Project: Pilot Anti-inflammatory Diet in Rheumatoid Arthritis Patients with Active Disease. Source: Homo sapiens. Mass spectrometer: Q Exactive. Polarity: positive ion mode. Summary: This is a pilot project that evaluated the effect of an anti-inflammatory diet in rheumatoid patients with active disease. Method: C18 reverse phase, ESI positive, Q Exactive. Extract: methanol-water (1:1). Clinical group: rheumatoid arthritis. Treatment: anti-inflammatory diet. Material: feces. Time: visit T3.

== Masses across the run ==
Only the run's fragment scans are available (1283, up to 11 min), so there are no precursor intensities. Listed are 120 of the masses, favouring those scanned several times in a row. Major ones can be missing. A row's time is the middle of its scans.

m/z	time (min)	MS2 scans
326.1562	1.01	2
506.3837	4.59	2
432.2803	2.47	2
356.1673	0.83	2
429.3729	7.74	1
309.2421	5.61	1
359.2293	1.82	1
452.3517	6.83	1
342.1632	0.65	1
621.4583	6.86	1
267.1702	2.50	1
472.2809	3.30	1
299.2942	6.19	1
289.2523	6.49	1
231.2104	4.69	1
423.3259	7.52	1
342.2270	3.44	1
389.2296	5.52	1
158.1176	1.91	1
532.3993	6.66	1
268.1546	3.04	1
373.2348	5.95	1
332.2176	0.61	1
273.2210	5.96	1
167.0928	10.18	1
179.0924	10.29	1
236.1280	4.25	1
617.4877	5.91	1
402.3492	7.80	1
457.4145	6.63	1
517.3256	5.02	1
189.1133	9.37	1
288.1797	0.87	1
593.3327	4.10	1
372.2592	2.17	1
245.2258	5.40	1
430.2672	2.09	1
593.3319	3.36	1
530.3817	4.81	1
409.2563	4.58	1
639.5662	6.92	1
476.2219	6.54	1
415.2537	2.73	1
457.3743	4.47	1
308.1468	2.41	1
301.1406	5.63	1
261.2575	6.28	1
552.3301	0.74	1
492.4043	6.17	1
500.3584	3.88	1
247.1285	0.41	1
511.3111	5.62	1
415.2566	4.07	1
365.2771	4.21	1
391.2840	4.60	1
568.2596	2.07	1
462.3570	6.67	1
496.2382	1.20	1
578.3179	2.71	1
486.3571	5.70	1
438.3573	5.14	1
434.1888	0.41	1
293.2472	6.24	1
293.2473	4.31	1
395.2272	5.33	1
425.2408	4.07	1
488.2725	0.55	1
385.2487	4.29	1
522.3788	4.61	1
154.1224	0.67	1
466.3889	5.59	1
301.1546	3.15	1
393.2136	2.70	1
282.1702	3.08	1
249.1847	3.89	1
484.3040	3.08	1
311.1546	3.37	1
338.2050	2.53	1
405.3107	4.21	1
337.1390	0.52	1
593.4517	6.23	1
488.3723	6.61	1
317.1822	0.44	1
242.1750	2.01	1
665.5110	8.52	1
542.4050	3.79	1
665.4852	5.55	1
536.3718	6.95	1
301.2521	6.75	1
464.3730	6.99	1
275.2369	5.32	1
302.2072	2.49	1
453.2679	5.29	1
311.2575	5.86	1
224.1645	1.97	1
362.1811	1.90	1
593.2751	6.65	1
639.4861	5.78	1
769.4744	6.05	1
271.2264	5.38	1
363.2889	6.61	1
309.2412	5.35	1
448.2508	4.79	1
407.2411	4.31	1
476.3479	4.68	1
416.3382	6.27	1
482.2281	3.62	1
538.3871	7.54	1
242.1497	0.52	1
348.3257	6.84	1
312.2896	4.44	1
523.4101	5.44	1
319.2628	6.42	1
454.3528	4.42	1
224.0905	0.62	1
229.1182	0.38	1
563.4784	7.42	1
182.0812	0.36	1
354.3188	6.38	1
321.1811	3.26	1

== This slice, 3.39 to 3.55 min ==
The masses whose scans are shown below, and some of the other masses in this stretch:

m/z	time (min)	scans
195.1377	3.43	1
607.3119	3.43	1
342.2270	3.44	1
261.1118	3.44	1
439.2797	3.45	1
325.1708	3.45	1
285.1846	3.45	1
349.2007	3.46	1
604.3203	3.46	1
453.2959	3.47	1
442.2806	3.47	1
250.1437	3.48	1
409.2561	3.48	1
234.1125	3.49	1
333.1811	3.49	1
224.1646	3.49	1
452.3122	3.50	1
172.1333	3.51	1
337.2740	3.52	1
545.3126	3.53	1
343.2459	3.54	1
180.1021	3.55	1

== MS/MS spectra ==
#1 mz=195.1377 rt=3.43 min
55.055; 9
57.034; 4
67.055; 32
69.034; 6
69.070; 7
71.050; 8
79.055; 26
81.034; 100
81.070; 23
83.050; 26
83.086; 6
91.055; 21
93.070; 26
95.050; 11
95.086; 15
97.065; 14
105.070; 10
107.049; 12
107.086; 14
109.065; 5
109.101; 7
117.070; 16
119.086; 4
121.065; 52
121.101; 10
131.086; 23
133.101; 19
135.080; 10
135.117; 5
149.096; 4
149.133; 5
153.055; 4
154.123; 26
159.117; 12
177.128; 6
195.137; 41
Ion C12H19O2+, likely [M+H]+ of C12H18O2; structure open.
Peak assignments:
- 195.137 C12H19O2+ precursor
- 177.128 C12H17O+ (loss of H2O)
- 159.117 C12H15+ (loss of 2 H2O)
- 149.133 C11H17+ (loss of CH2O2)
- 149.096 C10H13O+ (loss of C2H6O)
- 135.117 C10H15+ (loss of C2H4O2)
- 135.080 C9H11O+ (loss of C3H8O)
- 133.101 C10H13+ (loss of C2H6O2)
- 131.086 C10H11+
- 121.101 C9H13+ (loss of C3H6O2)
- 121.065 C8H9O+ (loss of C4H10O)
- 119.086 C9H11+ (loss of C3H8O2)
- 117.070 C9H9+
- 109.101 C8H13+ (loss of C4H6O2)
- 109.065 C7H9O+ (loss of C5H10O)
- 107.086 C8H11+ (loss of C4H8O2)
- 107.049 C7H7O+ (loss of C5H12O)
- 105.070 C8H9+ (loss of C4H10O2)
- 97.065 C6H9O+ (loss of C6H10O)
- 95.086 C7H11+ (loss of C5H8O2)
- 95.050 C6H7O+ (loss of C6H12O)
- 93.070 C7H9+ (loss of C5H10O2)
- 91.055 C7H7+ (loss of C5H12O2)
- 83.086 C6H11+ (loss of C6H8O2)
- 83.050 C5H7O+ (loss of C7H12O)
- 81.070 C6H9+ (loss of C6H10O2)
- 81.034 C5H5O+ (loss of C7H14O)
- 79.055 C6H7+ (loss of C6H12O2)
- 71.050 C4H7O+ (loss of C8H12O)
- 69.070 C5H9+ (loss of C7H10O2)
- 69.034 C4H5O+ (loss of C8H14O)
- 67.055 C5H7+ (loss of C7H12O2)
- 57.034 C3H5O+ (loss of C9H14O)
- 55.055 C4H7+ (loss of C8H12O2)

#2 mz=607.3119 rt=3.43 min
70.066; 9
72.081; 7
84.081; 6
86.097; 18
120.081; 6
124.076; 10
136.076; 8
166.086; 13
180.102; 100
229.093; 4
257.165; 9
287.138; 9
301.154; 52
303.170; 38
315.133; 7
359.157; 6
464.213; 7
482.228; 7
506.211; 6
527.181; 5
Tentative composition C33H43N4O7+.
Peak assignments:
- 482.228 C26H32N3O6+ (loss of C7H11NO)
- 359.157 C14H23N4O7+
- 315.133 C17H19N2O4+
- 303.170 C17H23N2O3+
- 301.154 C17H21N2O3+
- 257.165 C16H21N2O+
- 229.093 C8H13N4O4+
- 180.102 C10H14NO2+
- 166.086 C9H12NO2+
- 136.076 C8H10NO+
- 124.076 C7H10NO+
- 120.081 C8H10N+
- 86.097 C5H12N+
- 84.081 C5H10N+
- 72.081 C4H10N+
- 70.066 C4H8N+

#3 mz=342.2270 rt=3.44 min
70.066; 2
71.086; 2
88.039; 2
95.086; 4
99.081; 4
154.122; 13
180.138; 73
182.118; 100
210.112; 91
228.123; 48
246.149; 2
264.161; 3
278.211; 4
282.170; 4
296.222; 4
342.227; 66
Ion C18H32NO5+, likely [M+H]+ of C18H31NO5; structure open. Class: Carboxylic acids and derivatives.
Peak assignments:
- 342.227 C18H32NO5+ precursor
- 282.170 C15H24NO4+ (loss of C3H8O)
- 228.123 C11H18NO4+ (loss of C7H14O)
- 210.112 C11H16NO3+ (loss of C7H16O2)
- 182.118 C10H16NO2+ (loss of C8H16O3)
- 180.138 C11H18NO+ (loss of C7H14O4)
- 154.122 C9H16NO+ (loss of C9H16O4)
- 95.086 C7H11+

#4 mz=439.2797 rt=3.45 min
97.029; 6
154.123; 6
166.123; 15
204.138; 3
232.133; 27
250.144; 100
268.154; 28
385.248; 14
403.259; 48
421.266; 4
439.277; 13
Level 4: C23H38N2O6 | [M+H]+.
Peak assignments:
- 439.277 C23H39N2O6+ precursor
- 403.259 C23H35N2O4+ (loss of 2 H2O)
- 385.248 C23H33N2O3+ (loss of 3 H2O)
- 268.154 C14H22NO4+ (loss of C9H17NO2)
- 250.144 C14H20NO3+ (loss of C9H19NO3)
- 232.133 C14H18NO2+
- 166.123 C10H16NO+
- 154.123 C9H16NO+
- 97.029 C5H5O2+

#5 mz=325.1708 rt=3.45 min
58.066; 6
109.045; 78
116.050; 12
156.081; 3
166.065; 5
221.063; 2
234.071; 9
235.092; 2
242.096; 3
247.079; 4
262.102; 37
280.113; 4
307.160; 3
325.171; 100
Level 2: Citalopram | C20H21FN2O | [M+H]+ | CN(C)CCCC1(c2ccc(F)cc2)OCc2cc(C#N)ccc21.
Peak assignments:
- 325.171 C20H22FN2O+ precursor
- 307.160 C20H20FN2+ (loss of H2O)
- 280.113 C18H15FNO+ (loss of C2H7N)
- 262.102 C18H13FN+
- 235.092 C17H12F+ (loss of C3H10N2O)
- 166.065 C12H8N+ (loss of C8H14FNO)
- 156.081 C11H10N+ (loss of C9H12FNO)
- 116.050 C8H6N+
- 109.045 C7H6F+ fluorobenzyl
- 58.066 C3H8N+ dimethyliminium

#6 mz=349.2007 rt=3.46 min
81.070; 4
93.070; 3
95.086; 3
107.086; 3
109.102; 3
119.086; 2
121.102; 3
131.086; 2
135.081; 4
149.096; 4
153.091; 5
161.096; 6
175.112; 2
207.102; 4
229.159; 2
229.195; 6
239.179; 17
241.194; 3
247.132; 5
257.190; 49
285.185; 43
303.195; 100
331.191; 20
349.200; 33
Ion C20H29O5+, likely [M+H]+ of C20H28O5; structure open.
Peak assignments:
- 349.200 C20H29O5+ precursor
- 331.191 C20H27O4+ (loss of H2O)
- 303.195 C19H27O3+ (loss of CH2O2)
- 285.185 C19H25O2+ (loss of CH2O2 + H2O)
- 257.190 C18H25O+ (loss of C2H4O4)
- 239.179 C18H23+ (loss of C2H6O5)
- 229.195 C17H25+ (loss of C3H4O5)
- 161.096 C11H13O+ (loss of C9H16O4)
- 153.091 C9H13O2+ (loss of C11H16O3)
- 149.096 C10H13O+
- 135.081 C9H11O+
- 81.070 C6H9+
Structure candidates for C20H28O5 [M+H]+, most likely first:
- Gibberellin A53, C=C1CC23CC1(O)CCC2C1(C)CCCC(C)(C(=O)O)C1C3C(=O)O, p=0.14
- C=C1C(=O)OC23CCC4C(C)(C(=O)O)CCCC4(C)C2CCC1(O)C3, p=0.09
- not listed, p=0.77

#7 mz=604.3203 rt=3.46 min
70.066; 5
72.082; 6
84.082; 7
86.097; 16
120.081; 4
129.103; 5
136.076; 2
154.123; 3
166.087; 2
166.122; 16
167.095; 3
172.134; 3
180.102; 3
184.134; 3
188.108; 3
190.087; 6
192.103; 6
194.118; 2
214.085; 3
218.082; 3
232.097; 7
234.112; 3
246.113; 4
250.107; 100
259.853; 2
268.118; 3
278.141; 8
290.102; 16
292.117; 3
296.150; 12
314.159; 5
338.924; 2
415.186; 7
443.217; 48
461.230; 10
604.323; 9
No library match. No confident formula. Low-mass fragments fit 129.103 C6H13N2O+, 86.097 C5H12N+.

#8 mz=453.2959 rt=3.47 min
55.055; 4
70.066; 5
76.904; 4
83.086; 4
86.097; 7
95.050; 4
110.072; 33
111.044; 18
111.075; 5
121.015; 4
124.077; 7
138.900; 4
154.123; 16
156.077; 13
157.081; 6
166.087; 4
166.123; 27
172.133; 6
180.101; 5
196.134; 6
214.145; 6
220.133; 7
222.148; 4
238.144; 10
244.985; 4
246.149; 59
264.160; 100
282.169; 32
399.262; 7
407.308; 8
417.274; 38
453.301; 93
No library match. Tentative formulas, best first: C24H41N2O6+, score 0.40. Low-mass fragments fit 172.133 C9H18NO2+, 166.123 C10H16NO+, 156.077 C6H10N3O2+, 154.123 C9H16NO+, 111.044 C6H7O2+, 110.072 C5H8N3+, 86.097 C5H12N+.

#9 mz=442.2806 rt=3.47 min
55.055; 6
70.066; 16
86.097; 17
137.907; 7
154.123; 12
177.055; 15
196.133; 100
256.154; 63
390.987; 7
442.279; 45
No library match. Tentative formulas, best first: C23H40NO7+, score 0.22. Low-mass fragments fit 154.123 C9H16NO+, 86.097 C5H12N+, 70.066 C4H8N+.

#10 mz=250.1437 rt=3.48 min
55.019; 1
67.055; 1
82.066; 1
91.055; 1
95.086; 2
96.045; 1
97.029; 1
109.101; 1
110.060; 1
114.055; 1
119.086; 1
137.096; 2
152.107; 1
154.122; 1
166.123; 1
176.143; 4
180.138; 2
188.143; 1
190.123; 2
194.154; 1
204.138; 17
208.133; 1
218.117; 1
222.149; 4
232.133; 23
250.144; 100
The ion is C14H20NO3+.
Peak assignments:
- 250.144 C14H20NO3+ precursor
- 232.133 C14H18NO2+ (loss of H2O)
- 222.149 C13H20NO2+ (loss of CO)
- 208.133 C12H18NO2+ (loss of C2H2O)
- 204.138 C13H18NO+ (loss of CH2O2)
- 190.123 C12H16NO+ (loss of C2H4O2)
- 188.143 C13H18N+ (loss of CH2O3)
- 180.138 C11H18NO+ (loss of C3H2O2)
- 176.143 C12H18N+ (loss of C2H2O3)
- 154.122 C9H16NO+ (loss of C5H4O2)
- 137.096 C9H13O+ (loss of C5H7NO2)
- 119.086 C9H11+ (loss of C5H9NO3)
- 110.060 C6H8NO+ (loss of C8H12O2)
- 109.101 C8H13+ (loss of C6H7NO3)
- 96.045 C5H6NO+ (loss of C9H14O2)
- 95.086 C7H11+ (loss of C7H9NO3)

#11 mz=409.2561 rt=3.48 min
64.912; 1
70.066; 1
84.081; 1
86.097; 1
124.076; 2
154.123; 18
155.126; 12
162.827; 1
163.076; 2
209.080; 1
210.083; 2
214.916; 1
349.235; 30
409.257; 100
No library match. No confident formula. Precursor loses C2H4O2 to 349.235. Low-mass fragments fit 154.123 C9H16NO+, 124.076 C7H10NO+.

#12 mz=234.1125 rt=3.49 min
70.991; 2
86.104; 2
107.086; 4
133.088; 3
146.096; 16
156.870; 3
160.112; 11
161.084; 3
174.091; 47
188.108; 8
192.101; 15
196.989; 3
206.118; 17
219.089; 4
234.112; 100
The ion is C13H16NO3+.
Peak assignments:
- 234.112 C13H16NO3+ precursor
- 206.118 C12H16NO2+ (loss of CO)
- 188.108 C12H14NO+ (loss of CH2O2)
- 174.091 C11H12NO+ (loss of C2H4O2)
- 160.112 C11H14N+ (loss of C2H2O3)
- 146.096 C10H12N+ (loss of C3H4O3)
- 107.086 C8H11+ (loss of C5H5NO3)

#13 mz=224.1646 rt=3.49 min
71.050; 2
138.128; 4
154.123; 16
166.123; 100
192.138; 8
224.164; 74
Tentatively 2-(3-oxobutyl)-2-azaspiro[4.5]decan-3-one, CC(=O)CCN1CC2(CCCCC2)CC1=O (C13H21NO2, [M+H]+).
Peak assignments:
- 224.164 C13H22NO2+ precursor
- 192.138 C12H18NO+ (loss of CH4O)
- 166.123 C10H16NO+ (loss of C3H6O)
- 154.123 C9H16NO+ (loss of C4H6O)
- 138.128 C9H16N+ (loss of C4H6O2)
Structure candidates for C13H21NO2 [M+H]+, most likely first:
- 2-(3-oxobutyl)-2-azaspiro[4.5]decan-3-one, CC(=O)CCN1CC2(CCCCC2)CC1=O, p=0.54
- not listed, p=0.46

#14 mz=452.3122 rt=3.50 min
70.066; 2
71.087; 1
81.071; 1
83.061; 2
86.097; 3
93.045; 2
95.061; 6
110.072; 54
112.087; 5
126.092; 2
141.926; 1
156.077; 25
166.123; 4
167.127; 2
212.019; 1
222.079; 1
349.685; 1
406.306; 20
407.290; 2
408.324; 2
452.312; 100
Ion C24H42N3O5+, likely [M+H]+ of C24H41N3O5; structure open. Class: Carboxylic acids and derivatives.
Peak assignments:
- 452.312 C24H42N3O5+ precursor
- 408.324 C23H42N3O3+ (loss of CO2)
- 406.306 C23H40N3O3+ (loss of CH2O2)
- 166.123 C10H16NO+
- 156.077 C6H10N3O2+
- 112.087 C5H10N3+
- 110.072 C5H8N3+
- 95.061 C5H7N2+
- 86.097 C5H12N+
- 83.061 C4H7N2+
Structure candidates for C24H41N3O5 [M+H]+, most likely first:
- O=C(O)CCCCCCCCCCCCCCCCC(=O)NC(Cc1cnc[nH]1)C(=O)O (in silico), p=0.09
- O=C(CCCCCCCC1OC1CCCCCCCCO)NC(Cc1cnc[nH]1)C(=O)O (in silico), p=0.05
- not listed, p=0.86

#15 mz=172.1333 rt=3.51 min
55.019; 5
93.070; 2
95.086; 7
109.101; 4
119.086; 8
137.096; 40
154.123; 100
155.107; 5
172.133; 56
Putatively gabapentin (C9H17NO2, [M+H]+): C1CCC(CN)(CC(=O)O)CC1.
Peak assignments:
- 172.133 C9H18NO2+ precursor
- 155.107 C9H15O2+ (loss of NH3)
- 154.123 C9H16NO+ (loss of H2O)
- 137.096 C9H13O+ (loss of H2O + NH3)
- 119.086 C9H11+ (loss of 2 H2O + NH3)
- 109.101 C8H13+ (loss of CH5NO2)
- 95.086 C7H11+ (loss of C2H7NO2)
- 93.070 C7H9+
- 55.019 C3H3O+ (loss of C6H15NO)

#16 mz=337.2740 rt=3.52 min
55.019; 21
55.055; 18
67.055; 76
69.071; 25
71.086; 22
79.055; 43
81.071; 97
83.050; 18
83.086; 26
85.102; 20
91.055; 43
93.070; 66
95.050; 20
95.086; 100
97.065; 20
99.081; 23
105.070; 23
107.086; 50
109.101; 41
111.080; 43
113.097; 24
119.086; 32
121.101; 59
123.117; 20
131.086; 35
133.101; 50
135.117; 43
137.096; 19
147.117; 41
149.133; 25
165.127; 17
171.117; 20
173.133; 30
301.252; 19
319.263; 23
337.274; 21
Likely the lipid MG 18:2 (C21H38O4, [M+H-H2O]+).
Peak assignments:
- 337.274 C21H37O3+ precursor
- 319.263 C21H35O2+ (loss of H2O)
- 301.252 C21H33O+ (loss of 2 H2O)
- 173.133 C13H17+
- 171.117 C13H15+
- 165.127 C11H17O+ (loss of C10H20O2)
- 149.133 C11H17+ (loss of C10H20O3)
- 147.117 C11H15+ (loss of C10H22O3)
- 137.096 C9H13O+
- 135.117 C10H15+
- 133.101 C10H13+
- 131.086 C10H11+
- 123.117 C9H15+
- 121.101 C9H13+
- 119.086 C9H11+
- 113.097 C7H13O+
- 111.080 C7H11O+
- 109.101 C8H13+
- 107.086 C8H11+
- 105.070 C8H9+
- 99.081 C6H11O+
- 97.065 C6H9O+
- 95.086 C7H11+
- 95.050 C6H7O+
- 93.070 C7H9+
- 91.055 C7H7+
- 85.102 C6H13+
- 83.086 C6H11+
- 83.050 C5H7O+
- 81.071 C6H9+
- 79.055 C6H7+
- 71.086 C5H11+
- 69.071 C5H9+
- 67.055 C5H7+
- 55.055 C4H7+
- 55.019 C3H3O+

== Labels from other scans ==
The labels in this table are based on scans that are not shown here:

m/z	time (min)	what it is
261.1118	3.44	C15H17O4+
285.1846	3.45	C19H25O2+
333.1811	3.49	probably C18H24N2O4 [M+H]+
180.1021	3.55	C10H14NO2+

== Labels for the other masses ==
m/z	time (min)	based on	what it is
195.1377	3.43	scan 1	probably C12H18O2 [M+H]+
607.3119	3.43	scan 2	tentatively C33H43N4O7+
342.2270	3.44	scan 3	probably C18H31NO5 [M+H]+
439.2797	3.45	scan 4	probably C23H38N2O6 [M+H]+
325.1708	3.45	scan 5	putatively Citalopram, C20H21FN2O [M+H]+
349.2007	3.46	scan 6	probably C20H28O5 [M+H]+
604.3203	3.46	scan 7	unassigned
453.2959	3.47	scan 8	unassigned
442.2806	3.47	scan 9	unassigned
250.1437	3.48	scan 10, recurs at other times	C14H20NO3+ (perhaps background, or a peak's tail)
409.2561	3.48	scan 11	unassigned
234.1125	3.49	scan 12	C13H16NO3+
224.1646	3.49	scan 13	tentatively 2-(3-oxobutyl)-2-azaspiro[4.5]decan-3-one, C13H21NO2 [M+H]+
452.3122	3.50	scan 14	probably C24H41N3O5 [M+H]+
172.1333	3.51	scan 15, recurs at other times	putatively gabapentin, C9H17NO2 [M+H]+ (perhaps background, or a peak's tail)
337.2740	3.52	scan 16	likely MG 18:2, C21H38O4 [M+H-H2O]+
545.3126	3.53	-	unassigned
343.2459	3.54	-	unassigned